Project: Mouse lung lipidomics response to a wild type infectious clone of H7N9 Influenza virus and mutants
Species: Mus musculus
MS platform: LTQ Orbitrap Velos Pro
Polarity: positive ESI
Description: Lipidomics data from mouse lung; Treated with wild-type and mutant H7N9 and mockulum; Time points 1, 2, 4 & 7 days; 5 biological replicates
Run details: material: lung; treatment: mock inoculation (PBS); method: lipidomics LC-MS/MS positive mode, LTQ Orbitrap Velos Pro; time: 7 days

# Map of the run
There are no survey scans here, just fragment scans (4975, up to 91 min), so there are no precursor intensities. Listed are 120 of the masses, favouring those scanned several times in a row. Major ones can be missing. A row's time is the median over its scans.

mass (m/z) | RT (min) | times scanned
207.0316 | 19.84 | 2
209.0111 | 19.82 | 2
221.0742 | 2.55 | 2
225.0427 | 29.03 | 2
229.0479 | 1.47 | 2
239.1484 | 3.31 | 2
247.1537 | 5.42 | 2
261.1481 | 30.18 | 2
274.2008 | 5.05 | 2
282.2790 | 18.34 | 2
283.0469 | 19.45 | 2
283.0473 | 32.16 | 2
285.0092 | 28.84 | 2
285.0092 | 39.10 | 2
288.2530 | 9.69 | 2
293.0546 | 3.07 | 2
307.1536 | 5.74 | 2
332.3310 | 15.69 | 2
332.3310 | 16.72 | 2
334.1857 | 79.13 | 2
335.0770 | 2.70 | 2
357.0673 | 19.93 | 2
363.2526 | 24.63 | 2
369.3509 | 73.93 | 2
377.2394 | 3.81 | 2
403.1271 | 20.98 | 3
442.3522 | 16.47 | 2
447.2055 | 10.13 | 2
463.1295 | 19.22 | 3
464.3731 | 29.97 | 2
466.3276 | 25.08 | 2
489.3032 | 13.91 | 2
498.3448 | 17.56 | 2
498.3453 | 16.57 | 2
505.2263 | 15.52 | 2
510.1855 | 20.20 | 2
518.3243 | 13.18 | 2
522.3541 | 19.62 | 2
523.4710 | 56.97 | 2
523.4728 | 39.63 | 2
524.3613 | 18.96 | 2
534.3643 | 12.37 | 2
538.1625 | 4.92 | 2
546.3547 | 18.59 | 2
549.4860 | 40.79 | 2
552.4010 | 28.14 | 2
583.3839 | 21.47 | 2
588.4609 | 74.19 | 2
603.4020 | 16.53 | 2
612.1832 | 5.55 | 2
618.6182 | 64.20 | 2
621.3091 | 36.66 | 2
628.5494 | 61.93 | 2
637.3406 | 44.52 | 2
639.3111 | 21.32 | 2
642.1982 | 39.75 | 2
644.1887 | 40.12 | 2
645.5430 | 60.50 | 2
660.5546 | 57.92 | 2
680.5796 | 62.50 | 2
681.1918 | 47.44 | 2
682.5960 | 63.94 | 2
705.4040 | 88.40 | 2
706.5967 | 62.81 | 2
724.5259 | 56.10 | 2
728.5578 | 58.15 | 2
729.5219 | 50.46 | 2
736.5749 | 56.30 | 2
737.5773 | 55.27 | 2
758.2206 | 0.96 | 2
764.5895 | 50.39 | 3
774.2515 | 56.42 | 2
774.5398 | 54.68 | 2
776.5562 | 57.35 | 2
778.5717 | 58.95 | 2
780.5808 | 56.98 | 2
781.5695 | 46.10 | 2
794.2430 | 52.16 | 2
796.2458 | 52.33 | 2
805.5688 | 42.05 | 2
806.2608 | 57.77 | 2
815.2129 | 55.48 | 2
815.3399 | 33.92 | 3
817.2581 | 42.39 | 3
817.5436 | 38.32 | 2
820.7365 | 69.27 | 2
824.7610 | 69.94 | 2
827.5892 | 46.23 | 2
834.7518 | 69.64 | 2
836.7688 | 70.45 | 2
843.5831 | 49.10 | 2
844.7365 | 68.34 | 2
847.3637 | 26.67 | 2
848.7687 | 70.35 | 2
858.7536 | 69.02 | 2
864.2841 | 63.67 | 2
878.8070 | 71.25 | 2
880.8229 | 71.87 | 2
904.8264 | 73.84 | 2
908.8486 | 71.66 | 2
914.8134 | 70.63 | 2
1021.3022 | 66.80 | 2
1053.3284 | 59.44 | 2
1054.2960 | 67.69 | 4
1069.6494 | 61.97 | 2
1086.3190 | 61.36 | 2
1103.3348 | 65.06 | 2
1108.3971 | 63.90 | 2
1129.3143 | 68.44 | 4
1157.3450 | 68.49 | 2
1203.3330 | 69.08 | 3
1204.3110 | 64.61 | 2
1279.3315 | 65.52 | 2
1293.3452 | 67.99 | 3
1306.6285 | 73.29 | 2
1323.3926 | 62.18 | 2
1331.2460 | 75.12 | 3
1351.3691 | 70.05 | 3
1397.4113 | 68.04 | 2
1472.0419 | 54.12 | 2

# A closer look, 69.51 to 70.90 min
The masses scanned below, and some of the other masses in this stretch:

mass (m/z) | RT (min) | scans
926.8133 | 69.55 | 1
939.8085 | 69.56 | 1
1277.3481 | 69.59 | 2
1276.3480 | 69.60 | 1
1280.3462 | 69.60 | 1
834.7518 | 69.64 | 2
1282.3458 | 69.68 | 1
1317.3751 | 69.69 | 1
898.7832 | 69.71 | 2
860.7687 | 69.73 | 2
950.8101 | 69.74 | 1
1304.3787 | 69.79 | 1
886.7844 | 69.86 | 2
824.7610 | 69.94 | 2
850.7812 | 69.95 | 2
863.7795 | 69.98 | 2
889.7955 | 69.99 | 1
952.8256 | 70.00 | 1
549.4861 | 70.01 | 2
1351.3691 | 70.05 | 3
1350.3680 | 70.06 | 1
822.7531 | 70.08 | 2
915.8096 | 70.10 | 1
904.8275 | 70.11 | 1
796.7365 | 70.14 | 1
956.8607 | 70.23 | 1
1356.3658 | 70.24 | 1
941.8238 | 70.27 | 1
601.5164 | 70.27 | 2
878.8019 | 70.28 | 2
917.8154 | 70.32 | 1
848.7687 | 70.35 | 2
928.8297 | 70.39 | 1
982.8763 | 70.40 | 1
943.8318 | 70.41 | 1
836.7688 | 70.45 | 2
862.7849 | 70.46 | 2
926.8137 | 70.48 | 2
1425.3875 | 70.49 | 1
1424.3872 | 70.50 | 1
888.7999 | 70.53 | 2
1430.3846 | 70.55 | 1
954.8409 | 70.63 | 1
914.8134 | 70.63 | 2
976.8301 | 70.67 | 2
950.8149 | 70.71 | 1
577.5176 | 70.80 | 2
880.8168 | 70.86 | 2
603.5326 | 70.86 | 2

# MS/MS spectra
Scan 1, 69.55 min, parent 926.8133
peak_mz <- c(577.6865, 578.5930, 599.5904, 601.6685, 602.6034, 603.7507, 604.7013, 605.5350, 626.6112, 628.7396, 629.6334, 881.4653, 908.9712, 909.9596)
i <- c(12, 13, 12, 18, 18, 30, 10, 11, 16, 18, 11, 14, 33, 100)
Ion formula probably C59H108NO6+.

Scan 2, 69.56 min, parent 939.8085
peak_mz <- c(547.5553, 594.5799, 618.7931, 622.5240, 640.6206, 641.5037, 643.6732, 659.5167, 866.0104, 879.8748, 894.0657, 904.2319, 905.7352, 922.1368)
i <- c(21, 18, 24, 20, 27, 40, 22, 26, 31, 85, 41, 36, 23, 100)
Ion formula probably C59H107N2O6+. Another ion of the same compound would help confirm this.

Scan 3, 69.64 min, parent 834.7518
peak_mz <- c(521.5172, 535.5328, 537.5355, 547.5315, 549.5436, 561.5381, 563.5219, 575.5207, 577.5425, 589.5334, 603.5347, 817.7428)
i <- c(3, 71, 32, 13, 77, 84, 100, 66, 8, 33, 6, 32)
The ion is C52H100NO6+. This scan alone may not settle the call.

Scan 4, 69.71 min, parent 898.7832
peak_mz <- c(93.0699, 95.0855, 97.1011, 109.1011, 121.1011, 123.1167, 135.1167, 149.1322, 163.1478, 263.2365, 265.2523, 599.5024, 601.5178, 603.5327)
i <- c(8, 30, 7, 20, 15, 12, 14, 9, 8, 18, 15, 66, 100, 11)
triacylglycerol; TG 54:5; C57H100O6; [M+NH4]+.
Annotated peaks:
  603.5327 C39H71O4+
  601.5178 C39H69O4+
  599.5024 C39H67O4+
  265.2523 C18H33O+
  263.2365 C18H31O+
  163.1478 C12H19+
  149.1322 C11H17+
  135.1167 C10H15+
  123.1167 C9H15+
  121.1011 C9H13+
  109.1011 C8H13+
  97.1011 C7H13+
  95.0855 C7H11+
  93.0699 C7H9+

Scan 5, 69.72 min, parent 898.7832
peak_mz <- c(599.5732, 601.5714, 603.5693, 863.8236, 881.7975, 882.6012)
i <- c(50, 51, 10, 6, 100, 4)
Ion formula probably C57H104NO6+.

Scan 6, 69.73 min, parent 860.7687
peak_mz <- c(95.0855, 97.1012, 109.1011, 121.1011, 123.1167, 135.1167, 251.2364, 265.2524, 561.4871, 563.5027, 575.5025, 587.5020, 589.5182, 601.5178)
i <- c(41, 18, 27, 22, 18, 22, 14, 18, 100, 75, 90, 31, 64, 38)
triacylglycerol; TG 51:3; C54H98O6; [M+NH4]+.
Annotated peaks:
  601.5178 C39H69O4+
  589.5182 C38H69O4+
  587.5020 C38H67O4+
  575.5025 C37H67O4+
  563.5027 C36H67O4+
  561.4871 C36H65O4+
  265.2524 C18H33O+
  251.2364 C17H31O+
  135.1167 C10H15+
  123.1167 C9H15+
  121.1011 C9H13+
  109.1011 C8H13+
  97.1012 C7H13+
  95.0855 C7H11+

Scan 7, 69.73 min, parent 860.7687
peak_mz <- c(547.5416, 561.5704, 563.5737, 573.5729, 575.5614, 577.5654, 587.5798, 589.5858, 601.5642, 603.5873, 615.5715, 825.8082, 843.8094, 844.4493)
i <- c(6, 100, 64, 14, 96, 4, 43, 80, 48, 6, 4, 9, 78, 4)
Ion formula probably C54H102NO6+.

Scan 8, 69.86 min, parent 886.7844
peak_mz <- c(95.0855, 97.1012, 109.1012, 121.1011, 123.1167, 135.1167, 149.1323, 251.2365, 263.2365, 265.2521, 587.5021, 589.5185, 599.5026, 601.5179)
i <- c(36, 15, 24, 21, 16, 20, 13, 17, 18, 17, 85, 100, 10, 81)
triacylglycerol; TG 53:4; C56H100O6; [M+NH4]+. Only the total of carbons and double bonds is known.
Annotated peaks:
  601.5179 C39H69O4+
  599.5026 C39H67O4+
  589.5185 C38H69O4+
  587.5021 C38H67O4+
  265.2521 C18H33O+
  263.2365 C18H31O+
  251.2365 C17H31O+
  149.1323 C11H17+
  135.1167 C10H15+
  123.1167 C9H15+
  121.1011 C9H13+
  109.1012 C8H13+
  97.1012 C7H13+
  95.0855 C7H11+

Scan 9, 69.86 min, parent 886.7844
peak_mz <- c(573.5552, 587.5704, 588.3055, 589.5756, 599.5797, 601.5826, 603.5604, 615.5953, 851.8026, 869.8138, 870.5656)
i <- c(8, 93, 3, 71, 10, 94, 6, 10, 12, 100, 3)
The ion is C56H104NO6+. This scan alone may not settle the call.

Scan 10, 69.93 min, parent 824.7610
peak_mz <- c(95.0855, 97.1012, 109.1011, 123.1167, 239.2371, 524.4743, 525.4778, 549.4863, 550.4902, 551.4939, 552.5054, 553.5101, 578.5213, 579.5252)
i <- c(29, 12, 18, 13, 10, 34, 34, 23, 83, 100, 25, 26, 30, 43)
Ion formula probably C51H100NO6+. What was isolated is the M+2 isotope of that ion.

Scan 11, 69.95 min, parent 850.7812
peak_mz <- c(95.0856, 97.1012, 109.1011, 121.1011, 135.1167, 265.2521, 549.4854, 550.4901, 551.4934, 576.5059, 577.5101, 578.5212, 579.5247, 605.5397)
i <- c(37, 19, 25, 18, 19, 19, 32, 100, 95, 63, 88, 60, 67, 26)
By mass alone: 135.1167 C10H15+, 121.1011 C9H13+, 109.1011 C8H13+, 97.1012 C7H13+, 95.0856 C7H11+. No formula scored well. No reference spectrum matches.

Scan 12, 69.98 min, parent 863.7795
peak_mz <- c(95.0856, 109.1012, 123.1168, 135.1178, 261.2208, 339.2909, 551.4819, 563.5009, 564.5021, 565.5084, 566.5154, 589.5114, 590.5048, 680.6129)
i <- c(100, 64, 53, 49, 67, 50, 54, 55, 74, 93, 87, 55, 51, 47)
Ion formula probably C53H103N2O6+. Another ion of the same compound would help confirm this.
Annotated peaks:
  566.5154 C35H68NO4+
  339.2909 C24H37N+•
  261.2208 C18H29O+
  123.1168 C9H15+
  109.1012 C8H13+
  95.0856 C7H11+

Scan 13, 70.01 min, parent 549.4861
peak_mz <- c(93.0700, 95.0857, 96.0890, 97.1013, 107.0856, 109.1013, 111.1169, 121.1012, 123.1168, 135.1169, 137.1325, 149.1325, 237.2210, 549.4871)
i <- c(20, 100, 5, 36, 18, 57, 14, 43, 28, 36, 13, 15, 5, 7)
The ion is C35H65O4+.
Annotated peaks:
  549.4871 C35H65O4+ (precursor)
  237.2210 C16H29O+
  149.1325 C11H17+
  137.1325 C10H17+
  135.1169 C10H15+
  123.1168 C9H15+
  121.1012 C9H13+
  111.1169 C8H15+
  109.1013 C8H13+
  107.0856 C8H11+
  97.1013 C7H13+
  95.0857 C7H11+
  93.0700 C7H9+

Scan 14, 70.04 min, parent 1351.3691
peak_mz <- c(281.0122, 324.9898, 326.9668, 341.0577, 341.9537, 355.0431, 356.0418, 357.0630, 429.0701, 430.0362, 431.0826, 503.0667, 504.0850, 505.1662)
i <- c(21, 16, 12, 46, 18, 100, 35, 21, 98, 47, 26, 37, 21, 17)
Likely siloxane background ion. This scan alone may not settle the call.

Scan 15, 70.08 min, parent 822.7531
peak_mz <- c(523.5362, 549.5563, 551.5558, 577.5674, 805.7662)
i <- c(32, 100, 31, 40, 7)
Ion formula probably C51H100NO6+. This scan alone may not settle the call.

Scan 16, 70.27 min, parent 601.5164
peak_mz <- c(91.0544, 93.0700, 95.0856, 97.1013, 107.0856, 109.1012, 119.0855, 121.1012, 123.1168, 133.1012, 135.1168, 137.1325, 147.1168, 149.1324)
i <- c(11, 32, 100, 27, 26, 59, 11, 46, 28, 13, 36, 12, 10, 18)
C39H69O4+; most likely C39H70O5 as [M+H-H2O]+. No structure assigned.
Annotated peaks:
  149.1324 C11H17+
  147.1168 C11H15+
  137.1325 C10H17+
  135.1168 C10H15+
  133.1012 C10H13+
  123.1168 C9H15+
  121.1012 C9H13+
  119.0855 C9H11+
  109.1012 C8H13+
  107.0856 C8H11+
  97.1013 C7H13+
  95.0856 C7H11+
  93.0700 C7H9+
  91.0544 C7H7+

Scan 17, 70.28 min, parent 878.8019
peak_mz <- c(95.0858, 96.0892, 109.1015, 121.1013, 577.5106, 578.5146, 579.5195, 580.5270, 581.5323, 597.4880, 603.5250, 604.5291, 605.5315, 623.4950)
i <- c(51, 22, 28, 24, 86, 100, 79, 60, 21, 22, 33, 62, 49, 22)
By mass alone: 121.1013 C9H13+, 109.1015 C8H13+, 95.0858 C7H11+. No formula scored well. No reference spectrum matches.

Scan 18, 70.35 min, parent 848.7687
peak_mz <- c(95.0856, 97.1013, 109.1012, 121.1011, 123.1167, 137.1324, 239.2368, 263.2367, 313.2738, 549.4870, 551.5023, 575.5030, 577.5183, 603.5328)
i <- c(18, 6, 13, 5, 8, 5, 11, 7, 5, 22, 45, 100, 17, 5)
Level 3: TG 50:2 | C53H98O6 | [M+NH4]+.
Annotated peaks:
  603.5328 C39H71O4+
  577.5183 C37H69O4+
  575.5030 C37H67O4+
  551.5023 C35H67O4+
  549.4870 C35H65O4+
  313.2738 C19H37O3+
  263.2367 C18H31O+
  239.2368 C16H31O+
  137.1324 C10H17+
  123.1167 C9H15+
  121.1011 C9H13+
  109.1012 C8H13+
  97.1013 C7H13+
  95.0856 C7H11+

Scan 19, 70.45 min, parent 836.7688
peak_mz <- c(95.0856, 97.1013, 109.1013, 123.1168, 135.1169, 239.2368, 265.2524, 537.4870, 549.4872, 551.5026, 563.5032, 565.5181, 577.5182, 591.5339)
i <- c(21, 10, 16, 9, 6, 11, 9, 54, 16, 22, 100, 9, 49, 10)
Level 3: TG 49:1 | C52H98O6 | [M+NH4]+. Sum composition; the individual chains are not resolved.
Annotated peaks:
  591.5339 C38H71O4+
  577.5182 C37H69O4+
  565.5181 C36H69O4+
  563.5032 C36H67O4+
  551.5026 C35H67O4+
  549.4872 C35H65O4+
  537.4870 C34H65O4+
  265.2524 C18H33O+
  239.2368 C16H31O+
  135.1169 C10H15+
  123.1168 C9H15+
  109.1013 C8H13+
  97.1013 C7H13+
  95.0856 C7H11+

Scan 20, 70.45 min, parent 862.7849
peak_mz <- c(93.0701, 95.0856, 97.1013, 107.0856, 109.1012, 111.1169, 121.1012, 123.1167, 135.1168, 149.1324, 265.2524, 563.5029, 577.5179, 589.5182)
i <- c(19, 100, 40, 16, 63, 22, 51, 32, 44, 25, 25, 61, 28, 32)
Level 3: TG 51:2 | C54H100O6 | [M+NH4]+. Sum composition; the individual chains are not resolved.
Annotated peaks:
  589.5182 C38H69O4+
  577.5179 C37H69O4+
  563.5029 C36H67O4+
  265.2524 C18H33O+
  149.1324 C11H17+
  135.1168 C10H15+
  123.1167 C9H15+
  121.1012 C9H13+
  111.1169 C8H15+
  109.1012 C8H13+
  107.0856 C8H11+
  97.1013 C7H13+
  95.0856 C7H11+
  93.0701 C7H9+

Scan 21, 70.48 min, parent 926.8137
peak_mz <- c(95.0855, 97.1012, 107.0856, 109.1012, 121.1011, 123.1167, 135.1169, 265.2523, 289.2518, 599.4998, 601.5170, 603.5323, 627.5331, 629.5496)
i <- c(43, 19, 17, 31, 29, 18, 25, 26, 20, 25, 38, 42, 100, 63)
Level 3: TG 56:5 | C59H104O6 | [M+NH4]+. Only the total of carbons and double bonds is known.
Annotated peaks:
  629.5496 C41H73O4+
  627.5331 C41H71O4+
  603.5323 C39H71O4+
  601.5170 C39H69O4+
  289.2518 C20H33O+
  265.2523 C18H33O+
  135.1169 C10H15+
  123.1167 C9H15+
  121.1011 C9H13+
  109.1012 C8H13+
  107.0856 C8H11+
  97.1012 C7H13+
  95.0855 C7H11+

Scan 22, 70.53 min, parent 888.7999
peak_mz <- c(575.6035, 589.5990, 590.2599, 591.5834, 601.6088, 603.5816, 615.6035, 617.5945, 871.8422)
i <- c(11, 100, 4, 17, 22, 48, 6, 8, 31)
Ion formula probably C56H106NO6+. This scan alone may not settle the call.

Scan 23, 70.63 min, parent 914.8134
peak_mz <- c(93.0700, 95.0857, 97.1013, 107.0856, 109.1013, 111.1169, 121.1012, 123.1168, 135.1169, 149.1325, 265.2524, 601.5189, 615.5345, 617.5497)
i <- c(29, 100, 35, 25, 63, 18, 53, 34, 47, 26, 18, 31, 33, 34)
[M+NH4]+ of TG 55:4, C58H104O6 (rule-based lipid annotation).
Annotated peaks:
  617.5497 C40H73O4+
  615.5345 C40H71O4+
  601.5189 C39H69O4+
  265.2524 C18H33O+
  149.1325 C11H17+
  135.1169 C10H15+
  123.1168 C9H15+
  121.1012 C9H13+
  111.1169 C8H15+
  109.1013 C8H13+
  107.0856 C8H11+
  97.1013 C7H13+
  95.0857 C7H11+
  93.0700 C7H9+

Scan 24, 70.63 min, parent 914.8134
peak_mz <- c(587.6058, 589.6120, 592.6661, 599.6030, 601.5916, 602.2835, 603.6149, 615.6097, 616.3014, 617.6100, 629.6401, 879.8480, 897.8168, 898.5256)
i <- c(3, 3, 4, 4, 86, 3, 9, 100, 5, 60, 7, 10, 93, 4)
The ion is C58H108NO6+.
Annotated peaks:
  897.8168 C58H107NO5+•
  615.6097 C42H79O2+
  601.5916 C41H77O2+

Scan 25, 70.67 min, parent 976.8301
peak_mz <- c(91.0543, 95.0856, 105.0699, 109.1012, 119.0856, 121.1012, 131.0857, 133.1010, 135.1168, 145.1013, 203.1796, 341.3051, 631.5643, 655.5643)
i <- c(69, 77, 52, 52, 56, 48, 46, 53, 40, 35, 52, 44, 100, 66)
Lipid: TG 60:8 (C63H106O6, [M+NH4]+).
Annotated peaks:
  655.5643 C43H75O4+
  631.5643 C41H75O4+
  341.3051 C21H41O3+
  203.1796 C15H23+
  145.1013 C11H13+
  135.1168 C10H15+
  133.1010 C10H13+
  131.0857 C10H11+
  121.1012 C9H13+
  119.0856 C9H11+
  109.1012 C8H13+
  105.0699 C8H9+
  95.0856 C7H11+
  91.0543 C7H7+

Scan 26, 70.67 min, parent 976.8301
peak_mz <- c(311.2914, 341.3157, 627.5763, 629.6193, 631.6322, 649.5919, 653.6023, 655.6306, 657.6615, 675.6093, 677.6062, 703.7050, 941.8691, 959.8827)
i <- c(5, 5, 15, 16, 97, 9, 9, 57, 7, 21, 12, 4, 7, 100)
Ion formula probably C63H110NO6+.

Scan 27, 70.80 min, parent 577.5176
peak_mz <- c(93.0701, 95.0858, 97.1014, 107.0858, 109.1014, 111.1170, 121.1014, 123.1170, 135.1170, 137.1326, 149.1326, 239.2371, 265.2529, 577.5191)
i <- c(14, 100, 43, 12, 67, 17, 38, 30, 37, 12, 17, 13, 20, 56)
The ion is C37H69O4+. Likely class: Glycerolipids.
Annotated peaks:
  577.5191 C37H69O4+ (precursor)
  265.2529 C18H33O+
  239.2371 C16H31O+
  149.1326 C11H17+
  137.1326 C10H17+
  135.1170 C10H15+
  123.1170 C9H15+
  121.1014 C9H13+
  111.1170 C8H15+
  109.1014 C8H13+
  107.0858 C8H11+
  97.1014 C7H13+
  95.0858 C7H11+
  93.0701 C7H9+

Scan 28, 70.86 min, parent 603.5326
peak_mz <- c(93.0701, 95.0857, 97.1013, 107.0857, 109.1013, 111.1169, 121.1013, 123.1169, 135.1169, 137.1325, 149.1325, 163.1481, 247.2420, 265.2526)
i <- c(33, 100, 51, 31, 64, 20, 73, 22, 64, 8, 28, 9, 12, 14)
C39H71O4+; most likely C39H72O5 as [M+H-H2O]+. No structure assigned. Likely class: Glycerolipids.
Annotated peaks:
  265.2526 C18H33O+
  247.2420 C18H31+
  163.1481 C12H19+
  149.1325 C11H17+
  137.1325 C10H17+
  135.1169 C10H15+
  123.1169 C9H15+
  121.1013 C9H13+
  111.1169 C8H15+
  109.1013 C8H13+
  107.0857 C8H11+
  97.1013 C7H13+
  95.0857 C7H11+
  93.0701 C7H9+

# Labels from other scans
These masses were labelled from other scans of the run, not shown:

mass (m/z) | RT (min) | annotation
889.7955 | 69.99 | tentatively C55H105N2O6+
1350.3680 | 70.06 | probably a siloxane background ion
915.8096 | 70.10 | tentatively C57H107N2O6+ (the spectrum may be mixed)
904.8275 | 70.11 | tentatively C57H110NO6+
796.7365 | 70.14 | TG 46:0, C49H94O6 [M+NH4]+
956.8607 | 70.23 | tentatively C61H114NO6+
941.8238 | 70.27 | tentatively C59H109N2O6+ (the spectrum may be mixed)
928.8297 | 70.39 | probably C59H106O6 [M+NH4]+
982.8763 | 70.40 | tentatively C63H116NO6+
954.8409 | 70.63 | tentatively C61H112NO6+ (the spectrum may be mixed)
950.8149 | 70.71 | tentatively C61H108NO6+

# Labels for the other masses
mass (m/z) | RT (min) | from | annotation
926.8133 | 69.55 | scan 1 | tentatively C59H108NO6+
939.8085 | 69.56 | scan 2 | tentatively C59H107N2O6+
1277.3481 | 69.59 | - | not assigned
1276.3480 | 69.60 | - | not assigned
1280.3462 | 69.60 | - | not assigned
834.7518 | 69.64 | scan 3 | probably C52H100NO6+
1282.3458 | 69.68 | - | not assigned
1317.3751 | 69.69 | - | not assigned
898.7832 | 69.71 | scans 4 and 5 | TG 54:5, C57H100O6 [M+NH4]+
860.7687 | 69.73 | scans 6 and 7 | TG 51:3, C54H98O6 [M+NH4]+
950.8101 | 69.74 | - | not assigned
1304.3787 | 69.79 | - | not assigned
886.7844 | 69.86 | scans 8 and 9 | TG 53:4, C56H100O6 [M+NH4]+
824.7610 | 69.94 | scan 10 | perhaps an isotope peak of C51H100NO6+
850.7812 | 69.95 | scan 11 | not assigned
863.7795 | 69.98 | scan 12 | tentatively C53H103N2O6+
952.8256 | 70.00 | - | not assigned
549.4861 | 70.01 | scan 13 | C35H65O4+
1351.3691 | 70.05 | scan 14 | probably a siloxane background ion
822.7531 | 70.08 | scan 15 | tentatively C51H100NO6+
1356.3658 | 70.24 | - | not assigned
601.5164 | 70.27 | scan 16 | probably C39H70O5 [M+H-H2O]+
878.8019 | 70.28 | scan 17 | not assigned
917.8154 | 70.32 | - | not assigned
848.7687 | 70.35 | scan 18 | TG 50:2, C53H98O6 [M+NH4]+
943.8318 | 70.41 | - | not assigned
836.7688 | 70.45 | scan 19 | TG 49:1, C52H98O6 [M+NH4]+
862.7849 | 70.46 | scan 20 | TG 51:2, C54H100O6 [M+NH4]+
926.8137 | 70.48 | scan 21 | TG 56:5, C59H104O6 [M+NH4]+
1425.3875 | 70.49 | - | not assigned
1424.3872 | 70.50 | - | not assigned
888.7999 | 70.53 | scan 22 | tentatively C56H106NO6+
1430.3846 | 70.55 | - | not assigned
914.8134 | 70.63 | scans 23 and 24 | TG 55:4, C58H104O6 [M+NH4]+
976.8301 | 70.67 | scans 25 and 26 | TG 60:8, C63H106O6 [M+NH4]+
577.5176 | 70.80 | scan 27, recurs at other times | C37H69O4+ (perhaps background, or a peak's tail)
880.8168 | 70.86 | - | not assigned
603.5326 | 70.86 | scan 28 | probably C39H72O5 [M+H-H2O]+